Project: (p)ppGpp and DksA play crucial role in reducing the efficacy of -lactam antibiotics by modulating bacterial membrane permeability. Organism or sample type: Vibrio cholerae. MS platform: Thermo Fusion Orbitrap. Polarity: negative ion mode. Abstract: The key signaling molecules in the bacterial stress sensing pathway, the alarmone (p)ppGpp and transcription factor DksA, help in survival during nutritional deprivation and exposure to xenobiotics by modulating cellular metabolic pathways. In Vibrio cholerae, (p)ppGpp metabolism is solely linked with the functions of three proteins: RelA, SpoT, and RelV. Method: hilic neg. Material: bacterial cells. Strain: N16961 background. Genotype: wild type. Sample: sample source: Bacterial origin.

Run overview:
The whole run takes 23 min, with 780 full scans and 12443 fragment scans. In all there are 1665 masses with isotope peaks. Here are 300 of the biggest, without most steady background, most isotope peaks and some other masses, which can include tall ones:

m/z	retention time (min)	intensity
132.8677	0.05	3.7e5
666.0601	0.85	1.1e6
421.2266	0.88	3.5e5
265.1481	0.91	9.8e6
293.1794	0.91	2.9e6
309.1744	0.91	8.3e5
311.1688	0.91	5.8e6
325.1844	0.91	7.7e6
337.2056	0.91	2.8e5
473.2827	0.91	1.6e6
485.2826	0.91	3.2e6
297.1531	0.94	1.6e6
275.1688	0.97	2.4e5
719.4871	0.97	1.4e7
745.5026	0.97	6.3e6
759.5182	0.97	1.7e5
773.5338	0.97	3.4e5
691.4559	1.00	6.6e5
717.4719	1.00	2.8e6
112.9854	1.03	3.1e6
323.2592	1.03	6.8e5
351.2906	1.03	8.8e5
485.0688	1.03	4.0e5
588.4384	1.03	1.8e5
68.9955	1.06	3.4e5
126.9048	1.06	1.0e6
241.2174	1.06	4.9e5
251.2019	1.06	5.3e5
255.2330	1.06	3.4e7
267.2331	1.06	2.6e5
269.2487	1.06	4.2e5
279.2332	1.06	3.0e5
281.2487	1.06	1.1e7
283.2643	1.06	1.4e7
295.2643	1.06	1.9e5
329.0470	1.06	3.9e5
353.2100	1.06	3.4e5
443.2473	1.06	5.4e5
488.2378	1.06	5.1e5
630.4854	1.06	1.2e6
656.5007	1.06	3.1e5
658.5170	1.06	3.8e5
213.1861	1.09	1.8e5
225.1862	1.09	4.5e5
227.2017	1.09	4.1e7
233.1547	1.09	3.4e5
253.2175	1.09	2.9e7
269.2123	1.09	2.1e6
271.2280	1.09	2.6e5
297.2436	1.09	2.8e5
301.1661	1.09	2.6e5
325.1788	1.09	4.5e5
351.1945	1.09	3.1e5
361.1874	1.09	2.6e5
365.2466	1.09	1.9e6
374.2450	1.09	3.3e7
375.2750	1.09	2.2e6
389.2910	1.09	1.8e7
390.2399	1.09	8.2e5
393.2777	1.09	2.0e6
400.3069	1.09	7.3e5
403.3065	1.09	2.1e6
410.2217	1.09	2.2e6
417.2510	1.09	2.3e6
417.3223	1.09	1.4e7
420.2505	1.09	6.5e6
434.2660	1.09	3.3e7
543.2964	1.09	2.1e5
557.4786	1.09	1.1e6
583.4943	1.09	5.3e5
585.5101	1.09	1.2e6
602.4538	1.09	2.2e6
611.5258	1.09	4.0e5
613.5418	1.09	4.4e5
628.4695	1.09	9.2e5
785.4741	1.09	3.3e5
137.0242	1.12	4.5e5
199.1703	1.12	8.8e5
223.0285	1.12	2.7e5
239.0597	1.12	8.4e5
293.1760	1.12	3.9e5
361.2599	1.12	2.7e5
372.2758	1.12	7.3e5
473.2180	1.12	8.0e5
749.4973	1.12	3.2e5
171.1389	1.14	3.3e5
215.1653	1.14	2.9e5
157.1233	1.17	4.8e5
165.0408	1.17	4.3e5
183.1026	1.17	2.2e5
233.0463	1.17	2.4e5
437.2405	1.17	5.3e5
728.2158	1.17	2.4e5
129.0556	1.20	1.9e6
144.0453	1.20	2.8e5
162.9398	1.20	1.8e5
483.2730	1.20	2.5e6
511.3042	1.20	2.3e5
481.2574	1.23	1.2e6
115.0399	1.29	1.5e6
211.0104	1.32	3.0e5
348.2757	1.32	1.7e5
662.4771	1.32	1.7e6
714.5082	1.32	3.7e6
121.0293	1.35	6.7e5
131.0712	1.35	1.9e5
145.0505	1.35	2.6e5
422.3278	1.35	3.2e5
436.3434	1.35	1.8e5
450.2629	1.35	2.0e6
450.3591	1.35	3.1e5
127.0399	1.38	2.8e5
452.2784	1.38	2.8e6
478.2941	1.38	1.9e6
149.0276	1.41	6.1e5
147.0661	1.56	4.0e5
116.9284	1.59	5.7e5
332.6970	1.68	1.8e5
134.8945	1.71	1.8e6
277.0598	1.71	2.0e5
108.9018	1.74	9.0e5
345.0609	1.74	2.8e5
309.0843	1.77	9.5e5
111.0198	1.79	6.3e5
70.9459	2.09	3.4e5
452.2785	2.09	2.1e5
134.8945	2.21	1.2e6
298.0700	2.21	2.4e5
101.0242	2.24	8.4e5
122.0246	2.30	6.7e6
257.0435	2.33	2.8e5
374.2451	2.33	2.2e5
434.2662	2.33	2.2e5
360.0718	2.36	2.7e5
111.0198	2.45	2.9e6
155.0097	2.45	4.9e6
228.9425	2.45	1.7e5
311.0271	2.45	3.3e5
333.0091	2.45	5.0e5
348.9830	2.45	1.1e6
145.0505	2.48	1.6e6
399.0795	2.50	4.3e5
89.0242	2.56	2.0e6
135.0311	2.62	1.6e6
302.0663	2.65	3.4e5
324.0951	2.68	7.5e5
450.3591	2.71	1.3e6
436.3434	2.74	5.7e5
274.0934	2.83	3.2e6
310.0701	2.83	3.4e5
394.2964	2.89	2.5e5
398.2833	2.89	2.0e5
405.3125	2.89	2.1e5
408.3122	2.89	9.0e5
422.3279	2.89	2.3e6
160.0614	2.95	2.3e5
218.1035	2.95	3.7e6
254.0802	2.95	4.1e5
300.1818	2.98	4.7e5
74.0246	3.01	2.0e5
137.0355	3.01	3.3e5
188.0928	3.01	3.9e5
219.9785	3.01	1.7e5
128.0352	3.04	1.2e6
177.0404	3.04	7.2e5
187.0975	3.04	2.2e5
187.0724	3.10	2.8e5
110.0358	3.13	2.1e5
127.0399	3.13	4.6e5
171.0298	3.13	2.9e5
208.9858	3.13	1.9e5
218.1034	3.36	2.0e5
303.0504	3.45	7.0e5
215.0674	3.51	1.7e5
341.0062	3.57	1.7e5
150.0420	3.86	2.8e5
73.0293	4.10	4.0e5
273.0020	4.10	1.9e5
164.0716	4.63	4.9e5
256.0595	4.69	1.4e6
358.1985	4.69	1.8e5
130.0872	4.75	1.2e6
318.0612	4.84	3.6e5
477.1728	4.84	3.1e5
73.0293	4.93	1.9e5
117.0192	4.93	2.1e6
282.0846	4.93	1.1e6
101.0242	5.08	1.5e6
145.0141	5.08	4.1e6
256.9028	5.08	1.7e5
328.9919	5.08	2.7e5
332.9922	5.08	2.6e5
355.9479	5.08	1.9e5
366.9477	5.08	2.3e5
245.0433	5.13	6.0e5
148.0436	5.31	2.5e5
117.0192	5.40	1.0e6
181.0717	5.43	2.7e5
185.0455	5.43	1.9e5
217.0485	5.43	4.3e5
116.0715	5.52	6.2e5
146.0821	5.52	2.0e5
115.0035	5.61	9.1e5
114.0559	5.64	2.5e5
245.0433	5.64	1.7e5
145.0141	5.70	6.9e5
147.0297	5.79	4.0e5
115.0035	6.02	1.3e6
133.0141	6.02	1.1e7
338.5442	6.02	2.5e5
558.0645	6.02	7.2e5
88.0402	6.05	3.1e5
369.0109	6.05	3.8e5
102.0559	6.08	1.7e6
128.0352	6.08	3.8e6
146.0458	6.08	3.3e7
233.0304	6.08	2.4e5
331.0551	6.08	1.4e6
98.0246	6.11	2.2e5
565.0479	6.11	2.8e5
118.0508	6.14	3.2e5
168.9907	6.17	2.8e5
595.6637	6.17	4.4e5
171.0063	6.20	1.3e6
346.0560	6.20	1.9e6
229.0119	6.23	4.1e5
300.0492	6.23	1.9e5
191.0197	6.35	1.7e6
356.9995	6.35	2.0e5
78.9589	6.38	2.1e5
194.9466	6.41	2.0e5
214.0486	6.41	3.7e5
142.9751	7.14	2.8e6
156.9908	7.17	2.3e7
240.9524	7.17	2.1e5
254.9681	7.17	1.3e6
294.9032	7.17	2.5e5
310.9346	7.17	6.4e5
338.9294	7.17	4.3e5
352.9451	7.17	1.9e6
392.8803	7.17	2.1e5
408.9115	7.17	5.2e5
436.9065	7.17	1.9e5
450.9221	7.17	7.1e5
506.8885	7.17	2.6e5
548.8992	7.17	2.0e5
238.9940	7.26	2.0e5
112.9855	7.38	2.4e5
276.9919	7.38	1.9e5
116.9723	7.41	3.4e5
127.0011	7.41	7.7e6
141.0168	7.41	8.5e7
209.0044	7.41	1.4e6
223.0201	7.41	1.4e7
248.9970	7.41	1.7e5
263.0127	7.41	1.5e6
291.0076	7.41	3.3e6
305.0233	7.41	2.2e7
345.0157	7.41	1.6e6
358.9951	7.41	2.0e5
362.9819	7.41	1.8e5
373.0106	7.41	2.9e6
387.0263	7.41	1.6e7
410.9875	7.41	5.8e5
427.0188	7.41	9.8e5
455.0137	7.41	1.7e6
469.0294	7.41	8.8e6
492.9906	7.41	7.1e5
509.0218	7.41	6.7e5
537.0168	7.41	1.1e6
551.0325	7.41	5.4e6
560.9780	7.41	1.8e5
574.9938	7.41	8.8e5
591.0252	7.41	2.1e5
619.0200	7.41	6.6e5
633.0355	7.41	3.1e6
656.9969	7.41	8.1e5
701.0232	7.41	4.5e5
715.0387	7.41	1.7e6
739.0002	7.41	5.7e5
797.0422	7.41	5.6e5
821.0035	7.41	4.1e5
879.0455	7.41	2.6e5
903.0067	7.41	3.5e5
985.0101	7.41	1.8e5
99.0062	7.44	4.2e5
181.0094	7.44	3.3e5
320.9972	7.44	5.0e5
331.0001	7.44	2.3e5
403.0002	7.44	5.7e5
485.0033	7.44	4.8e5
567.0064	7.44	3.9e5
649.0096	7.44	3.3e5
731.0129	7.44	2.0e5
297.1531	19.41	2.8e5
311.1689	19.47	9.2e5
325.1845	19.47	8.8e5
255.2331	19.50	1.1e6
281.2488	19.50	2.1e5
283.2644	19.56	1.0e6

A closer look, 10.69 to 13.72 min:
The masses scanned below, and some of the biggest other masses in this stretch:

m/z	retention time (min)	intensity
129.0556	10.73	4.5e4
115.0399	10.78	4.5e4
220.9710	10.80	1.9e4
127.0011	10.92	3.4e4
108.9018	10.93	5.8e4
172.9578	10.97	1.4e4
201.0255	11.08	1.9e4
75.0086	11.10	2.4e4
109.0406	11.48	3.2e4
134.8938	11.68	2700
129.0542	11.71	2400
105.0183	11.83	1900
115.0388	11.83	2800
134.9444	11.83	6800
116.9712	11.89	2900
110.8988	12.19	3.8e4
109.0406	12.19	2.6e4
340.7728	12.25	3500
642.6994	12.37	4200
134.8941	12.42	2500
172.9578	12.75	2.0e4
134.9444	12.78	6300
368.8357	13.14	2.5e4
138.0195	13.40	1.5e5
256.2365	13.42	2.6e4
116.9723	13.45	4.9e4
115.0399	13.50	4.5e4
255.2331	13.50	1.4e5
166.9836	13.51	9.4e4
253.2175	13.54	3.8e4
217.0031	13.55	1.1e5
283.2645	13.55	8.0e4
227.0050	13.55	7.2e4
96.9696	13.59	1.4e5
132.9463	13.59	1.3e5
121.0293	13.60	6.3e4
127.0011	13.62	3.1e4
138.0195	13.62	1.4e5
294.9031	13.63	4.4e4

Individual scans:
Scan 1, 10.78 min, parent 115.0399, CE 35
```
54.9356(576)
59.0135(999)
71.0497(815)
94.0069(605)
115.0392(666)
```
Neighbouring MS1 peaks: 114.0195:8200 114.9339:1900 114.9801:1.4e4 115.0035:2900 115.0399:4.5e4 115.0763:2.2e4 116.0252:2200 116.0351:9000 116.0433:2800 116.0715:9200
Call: Best ion formula, uncertain: C5H7O3-. The spectrum may be mixed.
Peaks:
115.0392 C5H7O3- (precursor)
71.0497 C4H7O- (loss of CO2)
59.0135 C2H3O2- (loss of C3H4O)

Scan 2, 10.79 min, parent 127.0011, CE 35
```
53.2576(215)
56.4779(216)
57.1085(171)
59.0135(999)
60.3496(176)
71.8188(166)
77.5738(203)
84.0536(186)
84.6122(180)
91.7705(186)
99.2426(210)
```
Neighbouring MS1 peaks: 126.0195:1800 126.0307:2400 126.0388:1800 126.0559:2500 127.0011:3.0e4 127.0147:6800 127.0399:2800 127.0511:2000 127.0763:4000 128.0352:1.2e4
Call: Best ion formula, uncertain: C3H4NaO4-. This ion alone may not settle the call. Much of the strong signal is not assigned to this ion.

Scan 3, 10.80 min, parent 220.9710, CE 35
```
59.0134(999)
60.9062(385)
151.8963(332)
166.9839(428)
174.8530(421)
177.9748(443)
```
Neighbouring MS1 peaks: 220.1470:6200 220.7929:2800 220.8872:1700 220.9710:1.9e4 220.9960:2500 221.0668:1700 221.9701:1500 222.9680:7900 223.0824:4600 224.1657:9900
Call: Reads as inorganic or metal-containing ion.

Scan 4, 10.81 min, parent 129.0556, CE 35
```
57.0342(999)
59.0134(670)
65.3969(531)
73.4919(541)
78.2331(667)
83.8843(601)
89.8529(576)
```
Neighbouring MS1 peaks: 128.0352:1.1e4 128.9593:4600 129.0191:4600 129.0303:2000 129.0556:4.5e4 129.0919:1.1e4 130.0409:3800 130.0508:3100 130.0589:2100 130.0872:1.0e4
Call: Best ion formula, uncertain: C6H9O3-. Much of the strong signal is not assigned to this ion.

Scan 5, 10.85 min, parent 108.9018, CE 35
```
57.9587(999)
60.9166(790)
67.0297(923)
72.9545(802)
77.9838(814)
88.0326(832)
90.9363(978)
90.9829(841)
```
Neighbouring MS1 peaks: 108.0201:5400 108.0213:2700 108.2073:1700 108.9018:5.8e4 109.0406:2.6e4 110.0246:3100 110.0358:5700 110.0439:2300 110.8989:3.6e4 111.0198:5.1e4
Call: Reads as inorganic or metal-containing ion.

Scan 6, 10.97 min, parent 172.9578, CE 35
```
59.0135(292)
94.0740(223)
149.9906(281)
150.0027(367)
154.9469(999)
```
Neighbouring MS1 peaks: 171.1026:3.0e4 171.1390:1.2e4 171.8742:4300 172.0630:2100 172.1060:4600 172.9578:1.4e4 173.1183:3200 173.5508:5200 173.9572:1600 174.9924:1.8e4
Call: Mass differences fit H2O to 154.9469. Formula: undetermined. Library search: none.

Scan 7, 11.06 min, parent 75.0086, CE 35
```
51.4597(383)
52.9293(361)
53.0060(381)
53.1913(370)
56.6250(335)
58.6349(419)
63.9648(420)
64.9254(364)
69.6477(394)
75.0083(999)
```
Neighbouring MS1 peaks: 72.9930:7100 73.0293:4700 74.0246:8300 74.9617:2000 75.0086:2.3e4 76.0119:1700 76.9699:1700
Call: Reads as inorganic or metal-containing ion.

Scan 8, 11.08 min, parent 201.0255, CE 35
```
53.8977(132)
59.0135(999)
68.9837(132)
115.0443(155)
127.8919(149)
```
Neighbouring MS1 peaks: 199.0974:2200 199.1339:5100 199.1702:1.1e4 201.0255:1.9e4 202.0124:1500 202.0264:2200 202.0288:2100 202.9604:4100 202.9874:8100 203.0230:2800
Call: Mass differences fit C5H8O4 to 68.9837. Formula: undetermined. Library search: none.

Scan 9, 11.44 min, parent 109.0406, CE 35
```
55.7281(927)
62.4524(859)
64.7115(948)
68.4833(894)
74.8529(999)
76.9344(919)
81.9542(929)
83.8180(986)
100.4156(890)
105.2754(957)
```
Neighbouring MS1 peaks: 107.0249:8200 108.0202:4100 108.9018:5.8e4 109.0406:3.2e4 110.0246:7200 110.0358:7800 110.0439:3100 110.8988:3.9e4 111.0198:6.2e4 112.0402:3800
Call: Best ion formula, uncertain: C5H5N2O-. A better scan would help confirm this. Much of the strong signal is not assigned to this ion. The spectrum may be mixed.

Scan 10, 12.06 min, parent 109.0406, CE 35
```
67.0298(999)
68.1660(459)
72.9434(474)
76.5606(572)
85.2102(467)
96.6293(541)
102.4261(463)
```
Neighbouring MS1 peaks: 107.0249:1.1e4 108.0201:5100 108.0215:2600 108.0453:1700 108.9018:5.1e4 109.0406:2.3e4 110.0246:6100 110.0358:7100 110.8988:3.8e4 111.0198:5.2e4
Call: Composition C5H5N2O-; not identified further. A better scan would help confirm this. Much of the strong signal is not assigned to this ion. The spectrum may be mixed.

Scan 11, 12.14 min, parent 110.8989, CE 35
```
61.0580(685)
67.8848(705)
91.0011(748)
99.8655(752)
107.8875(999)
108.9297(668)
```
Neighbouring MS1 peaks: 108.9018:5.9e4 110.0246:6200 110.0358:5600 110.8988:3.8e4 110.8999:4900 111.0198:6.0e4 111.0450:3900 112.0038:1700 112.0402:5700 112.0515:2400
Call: Reads as inorganic or metal-containing ion. The spectrum may be mixed.

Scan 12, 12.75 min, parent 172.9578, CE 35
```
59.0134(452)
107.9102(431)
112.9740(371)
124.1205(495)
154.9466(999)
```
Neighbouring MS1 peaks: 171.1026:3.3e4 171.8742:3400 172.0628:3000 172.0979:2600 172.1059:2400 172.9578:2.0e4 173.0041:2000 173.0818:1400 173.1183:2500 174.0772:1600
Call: Reads as inorganic or metal-containing ion.

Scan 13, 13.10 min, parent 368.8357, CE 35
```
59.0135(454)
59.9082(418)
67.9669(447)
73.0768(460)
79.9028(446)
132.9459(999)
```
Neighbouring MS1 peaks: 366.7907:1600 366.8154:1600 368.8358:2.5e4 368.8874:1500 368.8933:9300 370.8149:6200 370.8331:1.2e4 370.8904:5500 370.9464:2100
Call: Reads as inorganic or metal-containing ion.

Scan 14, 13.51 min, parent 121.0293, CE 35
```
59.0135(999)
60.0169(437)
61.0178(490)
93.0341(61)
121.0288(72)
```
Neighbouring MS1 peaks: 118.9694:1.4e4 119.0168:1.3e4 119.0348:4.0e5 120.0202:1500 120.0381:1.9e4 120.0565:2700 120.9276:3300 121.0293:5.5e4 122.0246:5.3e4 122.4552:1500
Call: C7H5O2-; most likely C7H6O2 as [M-H]-. No structure assigned.

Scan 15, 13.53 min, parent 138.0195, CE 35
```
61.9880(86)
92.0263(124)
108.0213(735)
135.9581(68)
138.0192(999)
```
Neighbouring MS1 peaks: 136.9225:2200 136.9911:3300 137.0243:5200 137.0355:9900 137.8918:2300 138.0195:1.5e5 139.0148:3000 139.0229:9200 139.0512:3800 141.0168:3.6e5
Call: Composition C6H4NO3-; not identified further.

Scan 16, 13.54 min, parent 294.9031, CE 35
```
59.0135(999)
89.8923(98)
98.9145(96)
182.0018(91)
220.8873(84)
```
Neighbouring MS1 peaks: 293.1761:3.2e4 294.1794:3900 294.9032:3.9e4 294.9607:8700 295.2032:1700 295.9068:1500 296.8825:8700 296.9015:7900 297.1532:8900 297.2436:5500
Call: Likely salt cluster ion: C4H6O8ClK2-. A better scan would help confirm this.

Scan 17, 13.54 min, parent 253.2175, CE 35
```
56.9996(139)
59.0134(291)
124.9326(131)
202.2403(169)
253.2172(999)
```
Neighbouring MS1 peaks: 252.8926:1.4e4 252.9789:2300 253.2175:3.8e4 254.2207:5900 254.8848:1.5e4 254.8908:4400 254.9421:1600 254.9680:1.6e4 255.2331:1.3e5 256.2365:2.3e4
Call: Best ion formula, uncertain: C16H29O2-.

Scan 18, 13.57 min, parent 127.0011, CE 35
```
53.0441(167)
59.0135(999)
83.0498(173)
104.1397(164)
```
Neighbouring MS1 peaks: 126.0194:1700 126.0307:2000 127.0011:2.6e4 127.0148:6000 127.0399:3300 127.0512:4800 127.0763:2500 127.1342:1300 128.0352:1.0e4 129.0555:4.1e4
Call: C3H4NaO4-; most likely C3H6O4 as [M+Na-2H]-. No structure assigned. This ion alone may not settle the call.
Peaks:
59.0135 C2H3O2- (loss of CHNaO2)

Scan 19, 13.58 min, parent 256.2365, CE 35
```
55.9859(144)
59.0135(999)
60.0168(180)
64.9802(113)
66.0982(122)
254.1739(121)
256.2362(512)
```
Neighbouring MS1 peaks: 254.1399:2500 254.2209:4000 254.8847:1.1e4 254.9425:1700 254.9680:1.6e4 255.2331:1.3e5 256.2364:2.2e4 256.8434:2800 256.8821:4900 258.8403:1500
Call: C16H31O2-; most likely C16H32O2 as [M-H]-. No structure assigned. What was isolated is the M+1 isotope of that ion.

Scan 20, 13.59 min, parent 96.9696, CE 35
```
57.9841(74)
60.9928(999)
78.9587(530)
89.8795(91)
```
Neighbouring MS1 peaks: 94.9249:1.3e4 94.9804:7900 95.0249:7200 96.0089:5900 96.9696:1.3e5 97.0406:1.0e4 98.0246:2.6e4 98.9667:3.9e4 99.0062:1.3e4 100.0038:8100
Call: CH2ClO3-; most likely CH3ClO3 as [M-H]-. No structure assigned. A better scan would help confirm this.
Candidates, with the chance of each:
chloromethanetriol, OC(O)(O)Cl as [M-H]-, p=0.28
Carbonic acid, O=C(O)O as [M+Cl]-, p=0.09
other, p=0.63
Peaks:
78.9587 CClO2- (loss of H2O)
60.9928 CHO3- (loss of HCl)

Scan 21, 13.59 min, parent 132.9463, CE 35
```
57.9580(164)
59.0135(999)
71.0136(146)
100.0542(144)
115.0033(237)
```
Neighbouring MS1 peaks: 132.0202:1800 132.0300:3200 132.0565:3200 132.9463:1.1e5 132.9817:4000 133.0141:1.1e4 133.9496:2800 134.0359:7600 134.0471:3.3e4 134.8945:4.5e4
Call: Formula: undetermined. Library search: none.

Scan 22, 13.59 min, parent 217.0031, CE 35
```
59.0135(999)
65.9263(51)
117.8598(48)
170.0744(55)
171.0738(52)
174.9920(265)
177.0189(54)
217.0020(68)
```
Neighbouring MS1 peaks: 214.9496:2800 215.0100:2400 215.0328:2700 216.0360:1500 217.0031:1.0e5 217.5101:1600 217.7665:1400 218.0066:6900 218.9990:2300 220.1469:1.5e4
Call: Mass differences fit C2H2O to 174.9920. Tentative formulas, best first: C4H11O6P2-, score 0.18. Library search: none.

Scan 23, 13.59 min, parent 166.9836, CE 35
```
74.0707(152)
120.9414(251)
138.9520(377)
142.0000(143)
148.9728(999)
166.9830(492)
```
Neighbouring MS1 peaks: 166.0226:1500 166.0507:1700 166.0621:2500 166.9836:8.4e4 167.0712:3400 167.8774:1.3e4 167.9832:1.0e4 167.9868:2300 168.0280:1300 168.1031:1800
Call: Reads as inorganic or metal-containing ion.

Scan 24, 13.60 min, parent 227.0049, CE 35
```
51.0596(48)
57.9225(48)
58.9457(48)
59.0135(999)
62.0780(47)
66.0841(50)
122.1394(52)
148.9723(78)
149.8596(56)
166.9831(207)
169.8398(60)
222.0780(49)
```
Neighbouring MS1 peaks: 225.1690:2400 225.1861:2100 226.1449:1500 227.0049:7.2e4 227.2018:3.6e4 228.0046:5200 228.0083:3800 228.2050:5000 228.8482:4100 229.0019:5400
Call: Mass differences fit C2H4O2 to 166.9831. Tentative formulas, best first: C6H11O5S2-, score 0.11. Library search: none.

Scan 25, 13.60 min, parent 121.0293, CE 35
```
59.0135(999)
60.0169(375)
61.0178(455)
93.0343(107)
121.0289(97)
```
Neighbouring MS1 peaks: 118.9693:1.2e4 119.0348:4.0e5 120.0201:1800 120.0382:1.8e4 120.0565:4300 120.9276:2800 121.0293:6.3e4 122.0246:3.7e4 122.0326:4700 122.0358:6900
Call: C7H5O2-; most likely C7H6O2 as [M-H]-. No structure assigned.

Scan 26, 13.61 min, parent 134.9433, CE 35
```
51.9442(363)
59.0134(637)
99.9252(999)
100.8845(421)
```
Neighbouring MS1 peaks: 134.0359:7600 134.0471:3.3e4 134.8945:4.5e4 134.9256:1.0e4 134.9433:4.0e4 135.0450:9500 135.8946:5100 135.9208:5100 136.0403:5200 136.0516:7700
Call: Reads as inorganic or metal-containing ion. The spectrum may be mixed.

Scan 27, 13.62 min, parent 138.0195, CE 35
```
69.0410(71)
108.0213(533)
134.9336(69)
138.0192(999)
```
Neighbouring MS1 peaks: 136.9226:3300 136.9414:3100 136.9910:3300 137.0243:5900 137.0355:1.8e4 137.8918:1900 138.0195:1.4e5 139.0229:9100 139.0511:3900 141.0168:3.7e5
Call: C6H4NO3-; most likely C6H5NO3 as [M-H]-. No structure assigned.

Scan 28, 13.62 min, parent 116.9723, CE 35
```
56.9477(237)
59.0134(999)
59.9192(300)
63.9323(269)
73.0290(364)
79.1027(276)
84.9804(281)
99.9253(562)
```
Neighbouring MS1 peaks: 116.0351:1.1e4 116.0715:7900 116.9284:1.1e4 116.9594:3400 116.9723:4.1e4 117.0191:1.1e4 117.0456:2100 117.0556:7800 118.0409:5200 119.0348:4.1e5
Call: Formula: undetermined. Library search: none.

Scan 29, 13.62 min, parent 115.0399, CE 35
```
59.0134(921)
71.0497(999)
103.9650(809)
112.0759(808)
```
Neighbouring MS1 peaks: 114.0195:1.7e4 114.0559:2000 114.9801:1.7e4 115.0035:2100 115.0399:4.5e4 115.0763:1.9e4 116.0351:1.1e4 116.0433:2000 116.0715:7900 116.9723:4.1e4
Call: Best ion formula, uncertain: C5H7O3-.
Peaks:
71.0497 C4H7O- (loss of CO2)
59.0134 C2H3O2- (loss of C3H4O)

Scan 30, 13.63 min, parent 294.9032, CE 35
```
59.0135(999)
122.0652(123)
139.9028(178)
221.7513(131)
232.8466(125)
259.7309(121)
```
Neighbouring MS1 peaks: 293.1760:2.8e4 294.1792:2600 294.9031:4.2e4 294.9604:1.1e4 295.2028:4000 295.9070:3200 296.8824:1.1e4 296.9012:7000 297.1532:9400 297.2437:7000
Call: Likely salt cluster ion: C4H6O8ClK2-. A better scan would help confirm this.

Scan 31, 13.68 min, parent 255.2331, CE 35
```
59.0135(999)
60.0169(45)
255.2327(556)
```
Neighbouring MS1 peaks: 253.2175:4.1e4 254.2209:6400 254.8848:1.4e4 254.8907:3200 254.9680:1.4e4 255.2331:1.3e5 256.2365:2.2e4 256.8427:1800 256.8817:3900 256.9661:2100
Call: C16H31O2-; most likely C16H32O2 as [M-H]-. No structure assigned.
Candidates for C16H32O2 [M-H]-, with the chance of each:
Tetradecyl acetate, CCCCCCCCCCCCCCOC(C)=O, p=0.13
other, p=0.87
Peaks:
255.2327 C16H31O2- (precursor)
59.0135 C2H3O2-

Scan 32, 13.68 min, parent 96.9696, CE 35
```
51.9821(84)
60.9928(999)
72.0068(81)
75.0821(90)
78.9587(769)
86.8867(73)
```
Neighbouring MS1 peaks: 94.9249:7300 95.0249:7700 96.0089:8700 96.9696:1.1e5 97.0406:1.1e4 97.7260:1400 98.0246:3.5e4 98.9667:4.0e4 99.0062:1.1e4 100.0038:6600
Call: CH2ClO3-; most likely CH3ClO3 as [M-H]-. No structure assigned. A better scan would help confirm this.
Candidates, with the chance of each:
chloromethanetriol, OC(O)(O)Cl as [M-H]-, p=0.25
Carbonic acid, O=C(O)O as [M+Cl]-, p=0.08
other, p=0.67
Peaks:
78.9587 CClO2- (loss of H2O)
60.9928 CHO3- (loss of HCl)

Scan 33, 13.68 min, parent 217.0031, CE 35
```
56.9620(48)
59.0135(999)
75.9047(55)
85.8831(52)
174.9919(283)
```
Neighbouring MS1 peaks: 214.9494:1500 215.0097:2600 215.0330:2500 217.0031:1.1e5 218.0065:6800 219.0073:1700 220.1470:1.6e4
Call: Mass differences fit C2H2O to 174.9919. Formula: undetermined. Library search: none.

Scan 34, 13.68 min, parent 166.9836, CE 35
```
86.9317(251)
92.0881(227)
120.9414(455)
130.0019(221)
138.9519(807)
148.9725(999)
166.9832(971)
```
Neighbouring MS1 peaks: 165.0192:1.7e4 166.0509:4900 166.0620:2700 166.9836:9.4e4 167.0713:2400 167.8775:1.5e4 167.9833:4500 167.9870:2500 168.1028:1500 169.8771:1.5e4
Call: Reads as inorganic or metal-containing ion. A better scan would help confirm this.

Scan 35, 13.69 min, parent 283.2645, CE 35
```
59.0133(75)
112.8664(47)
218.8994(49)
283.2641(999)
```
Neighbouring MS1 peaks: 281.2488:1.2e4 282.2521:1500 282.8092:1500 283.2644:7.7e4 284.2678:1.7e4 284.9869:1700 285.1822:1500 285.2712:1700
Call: Best ion formula, uncertain: C18H35O2-.

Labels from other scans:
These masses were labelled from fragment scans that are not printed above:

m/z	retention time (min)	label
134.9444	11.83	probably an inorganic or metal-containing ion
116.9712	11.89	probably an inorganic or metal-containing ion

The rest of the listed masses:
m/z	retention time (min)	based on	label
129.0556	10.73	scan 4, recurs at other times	tentatively C6H9O3- (the spectrum may be mixed) (perhaps background, or a peak's tail)
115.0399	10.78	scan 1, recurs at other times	tentatively C5H7O3- (the spectrum may be mixed) (perhaps background, or a peak's tail)
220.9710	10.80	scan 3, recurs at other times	probably an inorganic or metal-containing ion (perhaps background, or a peak's tail)
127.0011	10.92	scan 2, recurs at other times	tentatively C3H4NaO4- (the spectrum may be mixed) (perhaps background, or a peak's tail)
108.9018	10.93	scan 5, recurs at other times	probably an inorganic or metal-containing ion (perhaps background, or a peak's tail)
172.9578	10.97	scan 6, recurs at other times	unknown (perhaps background, or a peak's tail)
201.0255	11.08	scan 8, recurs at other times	unknown (perhaps background, or a peak's tail)
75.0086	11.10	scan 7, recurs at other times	probably an inorganic or metal-containing ion (perhaps background, or a peak's tail)
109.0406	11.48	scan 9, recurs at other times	tentatively C5H5N2O- (the spectrum may be mixed) (perhaps background, or a peak's tail)
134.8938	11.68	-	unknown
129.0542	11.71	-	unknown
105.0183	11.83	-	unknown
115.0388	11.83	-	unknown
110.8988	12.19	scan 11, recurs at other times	probably an inorganic or metal-containing ion (perhaps background, or a peak's tail)
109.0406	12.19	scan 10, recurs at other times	probably C5H5N2O- (the spectrum may be mixed) (perhaps background, or a peak's tail)
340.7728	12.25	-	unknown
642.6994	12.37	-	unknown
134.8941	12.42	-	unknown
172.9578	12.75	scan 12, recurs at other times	probably an inorganic or metal-containing ion (perhaps background, or a peak's tail)
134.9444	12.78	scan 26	probably an inorganic or metal-containing ion
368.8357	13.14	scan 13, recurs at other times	probably an inorganic or metal-containing ion (perhaps background, or a peak's tail)
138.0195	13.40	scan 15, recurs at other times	probably C6H4NO3- (perhaps background, or a peak's tail)
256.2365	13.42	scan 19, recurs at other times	perhaps an isotope peak of C16H31O2- (perhaps background, or a peak's tail)
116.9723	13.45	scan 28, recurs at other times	unknown (perhaps background, or a peak's tail)
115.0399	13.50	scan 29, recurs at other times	tentatively C5H7O3- (perhaps background, or a peak's tail)
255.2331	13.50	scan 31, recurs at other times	probably C16H32O2 [M-H]- (perhaps background, or a peak's tail)
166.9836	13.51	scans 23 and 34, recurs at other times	probably an inorganic or metal-containing ion (perhaps background, or a peak's tail)
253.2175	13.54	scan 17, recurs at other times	tentatively C16H29O2- (perhaps background, or a peak's tail)
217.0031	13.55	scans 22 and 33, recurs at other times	unknown (perhaps background, or a peak's tail)
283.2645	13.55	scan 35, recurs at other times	tentatively C18H35O2- (perhaps background, or a peak's tail)
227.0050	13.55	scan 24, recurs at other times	unknown (perhaps background, or a peak's tail)
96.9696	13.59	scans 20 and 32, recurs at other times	probably CH3ClO3 [M-H]- (perhaps background, or a peak's tail)
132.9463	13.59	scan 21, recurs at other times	unknown (perhaps background, or a peak's tail)
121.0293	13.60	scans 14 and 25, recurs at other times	probably C7H6O2 [M-H]- (perhaps background, or a peak's tail)
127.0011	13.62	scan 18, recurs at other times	probably C3H6O4 [M+Na-2H]- (perhaps background, or a peak's tail)
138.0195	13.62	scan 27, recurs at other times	probably C6H5NO3 [M-H]- (perhaps background, or a peak's tail)
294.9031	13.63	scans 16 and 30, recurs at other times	probably a salt cluster ion (perhaps background, or a peak's tail)